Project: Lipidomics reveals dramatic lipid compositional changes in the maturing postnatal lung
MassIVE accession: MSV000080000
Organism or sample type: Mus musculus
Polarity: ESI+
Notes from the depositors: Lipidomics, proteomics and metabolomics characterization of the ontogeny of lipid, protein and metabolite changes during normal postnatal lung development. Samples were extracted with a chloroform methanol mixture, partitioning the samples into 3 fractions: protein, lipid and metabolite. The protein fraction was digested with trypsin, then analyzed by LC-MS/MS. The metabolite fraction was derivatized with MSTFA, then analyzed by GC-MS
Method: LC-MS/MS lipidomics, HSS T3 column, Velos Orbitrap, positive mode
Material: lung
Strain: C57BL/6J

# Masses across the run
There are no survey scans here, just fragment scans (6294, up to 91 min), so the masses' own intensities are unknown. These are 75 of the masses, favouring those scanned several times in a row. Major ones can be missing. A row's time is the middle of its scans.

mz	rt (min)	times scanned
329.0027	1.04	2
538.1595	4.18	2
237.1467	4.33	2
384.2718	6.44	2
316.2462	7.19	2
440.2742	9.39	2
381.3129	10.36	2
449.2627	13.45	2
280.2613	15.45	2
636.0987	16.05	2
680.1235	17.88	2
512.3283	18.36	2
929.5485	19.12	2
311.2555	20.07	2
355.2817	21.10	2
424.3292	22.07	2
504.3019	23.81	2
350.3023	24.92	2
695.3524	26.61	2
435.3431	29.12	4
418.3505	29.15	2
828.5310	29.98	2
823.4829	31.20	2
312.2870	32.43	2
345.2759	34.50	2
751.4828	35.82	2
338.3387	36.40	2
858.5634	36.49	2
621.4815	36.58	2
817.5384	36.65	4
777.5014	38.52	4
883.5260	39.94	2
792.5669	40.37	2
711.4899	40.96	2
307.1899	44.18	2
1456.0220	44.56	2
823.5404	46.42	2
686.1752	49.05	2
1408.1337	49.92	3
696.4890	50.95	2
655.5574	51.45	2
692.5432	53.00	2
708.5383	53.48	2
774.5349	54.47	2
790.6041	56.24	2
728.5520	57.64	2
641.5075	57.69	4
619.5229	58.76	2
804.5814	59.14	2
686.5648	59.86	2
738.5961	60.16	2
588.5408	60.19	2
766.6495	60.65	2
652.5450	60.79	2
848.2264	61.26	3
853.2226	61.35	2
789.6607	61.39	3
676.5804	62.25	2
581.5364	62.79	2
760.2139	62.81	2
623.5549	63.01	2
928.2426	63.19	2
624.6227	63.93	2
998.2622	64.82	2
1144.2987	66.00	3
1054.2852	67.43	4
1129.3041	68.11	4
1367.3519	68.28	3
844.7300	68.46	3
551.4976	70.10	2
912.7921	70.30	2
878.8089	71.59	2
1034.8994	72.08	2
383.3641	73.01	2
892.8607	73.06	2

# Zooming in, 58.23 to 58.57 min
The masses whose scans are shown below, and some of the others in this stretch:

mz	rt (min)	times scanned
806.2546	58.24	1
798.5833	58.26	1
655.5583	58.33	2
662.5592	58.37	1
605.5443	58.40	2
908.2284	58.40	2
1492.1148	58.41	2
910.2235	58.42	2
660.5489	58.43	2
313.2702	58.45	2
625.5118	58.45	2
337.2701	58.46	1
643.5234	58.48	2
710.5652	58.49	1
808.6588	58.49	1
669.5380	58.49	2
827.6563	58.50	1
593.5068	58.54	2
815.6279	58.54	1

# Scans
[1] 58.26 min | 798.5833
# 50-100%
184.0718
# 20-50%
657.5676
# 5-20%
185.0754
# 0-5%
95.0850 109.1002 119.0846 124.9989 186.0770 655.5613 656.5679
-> Best ion formula, uncertain: C45H83NO8P+. The selected precursor is its M+2 isotope peak. Confidence 0.56.

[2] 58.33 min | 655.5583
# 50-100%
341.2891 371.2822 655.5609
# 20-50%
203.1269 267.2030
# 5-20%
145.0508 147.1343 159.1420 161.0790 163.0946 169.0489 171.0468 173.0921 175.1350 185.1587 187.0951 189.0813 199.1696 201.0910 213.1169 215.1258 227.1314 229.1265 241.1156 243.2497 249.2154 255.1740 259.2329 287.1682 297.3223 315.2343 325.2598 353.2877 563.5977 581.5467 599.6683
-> Ion formula C43H75O4+; adduct and structure open. This scan alone may not settle the call. Much of the strong signal is not assigned to this ion.

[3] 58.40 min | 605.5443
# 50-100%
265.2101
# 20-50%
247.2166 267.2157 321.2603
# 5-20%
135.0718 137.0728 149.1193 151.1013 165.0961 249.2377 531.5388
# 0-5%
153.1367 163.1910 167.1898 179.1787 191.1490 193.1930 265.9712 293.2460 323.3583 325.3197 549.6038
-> Ion formula C39H73O4+; adduct and structure open. This scan alone may not settle the call.

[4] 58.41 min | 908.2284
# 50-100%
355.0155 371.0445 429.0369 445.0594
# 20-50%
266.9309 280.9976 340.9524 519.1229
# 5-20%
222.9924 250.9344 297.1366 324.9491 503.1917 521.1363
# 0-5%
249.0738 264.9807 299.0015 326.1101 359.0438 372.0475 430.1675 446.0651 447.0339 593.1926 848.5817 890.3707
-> Likely siloxane background ion. This scan alone may not settle the call. Confidence 0.93.

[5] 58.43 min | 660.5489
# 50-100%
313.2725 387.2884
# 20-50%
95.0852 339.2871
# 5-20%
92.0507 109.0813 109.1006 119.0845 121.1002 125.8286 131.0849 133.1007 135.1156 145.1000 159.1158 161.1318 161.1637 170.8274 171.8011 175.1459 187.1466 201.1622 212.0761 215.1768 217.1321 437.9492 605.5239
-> Best ion formula, uncertain: C41H74NO5+.
Fragment ions:
- 95.0852 C7H11+
- 109.1006 C8H13+
- 119.0845 C9H11+
- 121.1002 C9H13+
- 131.0849 C10H11+
- 133.1007 C10H13+
- 135.1156 C10H15+
- 145.1000 C11H13+
- 159.1158 C12H15+
- 161.1318 C12H17+
- 187.1466 C14H19+
- 201.1622 C15H21+
- 313.2725 C19H37O3+
- 339.2871 C21H39O3+
- 387.2884 C25H39O3+

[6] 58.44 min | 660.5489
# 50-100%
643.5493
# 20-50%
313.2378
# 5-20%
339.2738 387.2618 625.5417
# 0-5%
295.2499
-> Best ion formula, uncertain: C41H74NO5+. This scan alone may not settle the call. Confidence 0.63.
Fragment ions:
- 313.2378 C21H31NO+•
- 643.5493 C41H73NO4+•

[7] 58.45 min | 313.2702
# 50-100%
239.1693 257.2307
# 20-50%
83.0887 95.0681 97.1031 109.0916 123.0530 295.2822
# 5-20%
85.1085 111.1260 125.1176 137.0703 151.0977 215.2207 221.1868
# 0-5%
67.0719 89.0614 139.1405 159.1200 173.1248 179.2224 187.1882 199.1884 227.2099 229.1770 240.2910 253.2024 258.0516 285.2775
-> Ion formula C19H37O3+; adduct and structure open. This scan alone may not settle the call. Much of the strong signal is not assigned to this ion.

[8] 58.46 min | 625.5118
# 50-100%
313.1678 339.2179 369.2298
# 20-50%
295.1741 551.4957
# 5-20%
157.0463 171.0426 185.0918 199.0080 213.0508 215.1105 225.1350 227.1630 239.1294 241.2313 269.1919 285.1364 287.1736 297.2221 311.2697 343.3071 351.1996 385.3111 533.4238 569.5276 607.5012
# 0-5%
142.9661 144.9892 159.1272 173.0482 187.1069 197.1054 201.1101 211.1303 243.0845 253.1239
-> Ion formula C41H69O4+; adduct and structure open. This scan alone may not settle the call. Much of the strong signal is not assigned to this ion.

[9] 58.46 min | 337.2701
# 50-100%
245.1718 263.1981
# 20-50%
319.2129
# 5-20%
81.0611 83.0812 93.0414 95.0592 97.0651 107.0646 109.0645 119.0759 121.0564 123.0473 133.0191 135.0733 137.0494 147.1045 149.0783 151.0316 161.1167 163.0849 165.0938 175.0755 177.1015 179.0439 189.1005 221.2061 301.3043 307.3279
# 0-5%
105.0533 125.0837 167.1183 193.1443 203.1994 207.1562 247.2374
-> Best ion formula, uncertain: C21H37O3+. This scan alone may not settle the call. Much of the strong signal is not assigned to this ion.

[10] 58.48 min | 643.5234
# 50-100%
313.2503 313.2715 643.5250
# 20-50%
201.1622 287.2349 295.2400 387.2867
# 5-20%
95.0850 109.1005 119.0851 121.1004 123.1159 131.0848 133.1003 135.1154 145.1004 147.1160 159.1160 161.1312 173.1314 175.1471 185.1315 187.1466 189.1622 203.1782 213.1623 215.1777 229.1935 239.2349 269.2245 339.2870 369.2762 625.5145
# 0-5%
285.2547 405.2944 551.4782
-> C41H71O5+; most likely C41H70O5 as [M+H]+. No structure assigned. Confidence 0.97.
Fragment ions:
- 95.0850 C7H11+
- 109.1005 C8H13+
- 119.0851 C9H11+
- 121.1004 C9H13+
- 123.1159 C9H15+
- 131.0848 C10H11+
- 133.1003 C10H13+
- 135.1154 C10H15+
- 145.1004 C11H13+
- 147.1160 C11H15+
- 159.1160 C12H15+
- 161.1312 C12H17+
- 173.1314 C13H17+
- 175.1471 C13H19+
- 185.1315 C14H17+
- 187.1466 C14H19+
- 189.1622 C14H21+
- 201.1622 C15H21+
- 203.1782 C15H23+
- 213.1623 C16H21+
- 215.1777 C16H23+
- 229.1935 C17H25+
- 239.2349 C16H31O+
- 269.2245 C20H29+
- 285.2547 C21H33+
- 287.2349 C20H31O+
- 295.2400 C22H31+
- 313.2503 C22H33O+
- 313.2715 C19H37O3+
- 339.2870 C21H39O3+
- 369.2762 C25H37O2+
- 387.2867 C25H39O3+
- 551.4782 C38H63O2+
- 625.5145 C41H69O4+
- 643.5250 precursor

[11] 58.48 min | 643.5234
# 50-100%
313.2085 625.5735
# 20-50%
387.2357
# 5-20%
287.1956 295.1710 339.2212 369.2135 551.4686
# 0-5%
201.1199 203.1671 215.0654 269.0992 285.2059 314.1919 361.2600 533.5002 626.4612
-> Ion formula C41H71O5+; adduct and structure open. This scan alone may not settle the call. Much of the strong signal is not assigned to this ion.

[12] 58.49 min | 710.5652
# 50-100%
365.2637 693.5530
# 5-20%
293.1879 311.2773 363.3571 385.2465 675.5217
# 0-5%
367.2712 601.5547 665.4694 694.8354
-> Best ion formula, uncertain: C45H76NO5+. This ion alone may not settle the call. Much of the strong signal is not assigned to this ion.

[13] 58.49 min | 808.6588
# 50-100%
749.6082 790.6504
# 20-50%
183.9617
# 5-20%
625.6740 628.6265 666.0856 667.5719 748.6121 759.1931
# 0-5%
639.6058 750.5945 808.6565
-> Best ion formula, uncertain: C48H90NO8+. This scan alone may not settle the call.

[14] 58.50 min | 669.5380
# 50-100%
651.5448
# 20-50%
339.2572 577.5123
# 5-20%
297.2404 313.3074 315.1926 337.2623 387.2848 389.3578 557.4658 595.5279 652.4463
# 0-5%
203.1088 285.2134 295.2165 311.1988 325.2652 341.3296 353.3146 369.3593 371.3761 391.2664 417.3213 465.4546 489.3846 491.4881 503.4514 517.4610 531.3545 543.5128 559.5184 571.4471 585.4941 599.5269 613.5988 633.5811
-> Ion formula C43H73O5+; adduct and structure open. This scan alone may not settle the call. Much of the strong signal is not assigned to this ion.

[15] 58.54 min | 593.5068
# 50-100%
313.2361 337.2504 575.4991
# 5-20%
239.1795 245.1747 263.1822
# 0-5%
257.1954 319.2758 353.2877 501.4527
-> Best ion formula, uncertain: C37H69O5+.
Fragment ions:
- 313.2361 C18H33O4+
- 575.4991 C37H67O4+

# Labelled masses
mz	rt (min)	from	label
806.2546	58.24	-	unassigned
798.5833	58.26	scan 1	perhaps an isotope peak of C45H83NO8P+
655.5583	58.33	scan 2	probably C43H75O4+ (the spectrum may be mixed)
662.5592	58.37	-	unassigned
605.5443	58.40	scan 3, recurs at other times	probably C39H73O4+ (perhaps background, or a peak's tail)
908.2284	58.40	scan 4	probably a siloxane background ion
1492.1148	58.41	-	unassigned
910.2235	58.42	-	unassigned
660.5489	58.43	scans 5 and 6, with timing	probably [M+NH4]+ of the molecule that gives 643.5234 (C41H70O5)
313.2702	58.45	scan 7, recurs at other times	probably C19H37O3+ (the spectrum may be mixed) (perhaps background, or a peak's tail)
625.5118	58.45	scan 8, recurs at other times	probably C41H69O4+ (the spectrum may be mixed) (perhaps background, or a peak's tail)
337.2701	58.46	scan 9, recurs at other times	tentatively C21H37O3+ (the spectrum may be mixed) (perhaps background, or a peak's tail)
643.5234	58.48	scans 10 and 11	probably C41H70O5 [M+H]+
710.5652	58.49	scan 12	tentatively C45H76NO5+ (the spectrum may be mixed)
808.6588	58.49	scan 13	tentatively C48H90NO8+
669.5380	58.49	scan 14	probably C43H73O5+ (the spectrum may be mixed)
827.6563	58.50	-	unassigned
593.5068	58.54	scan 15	tentatively C37H69O5+
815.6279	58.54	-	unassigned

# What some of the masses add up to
- At 58.48 min, 2 masses probably come from one molecule, C41H70O5: 643.5234 [M+H]+ and 660.5489 [M+NH4]+.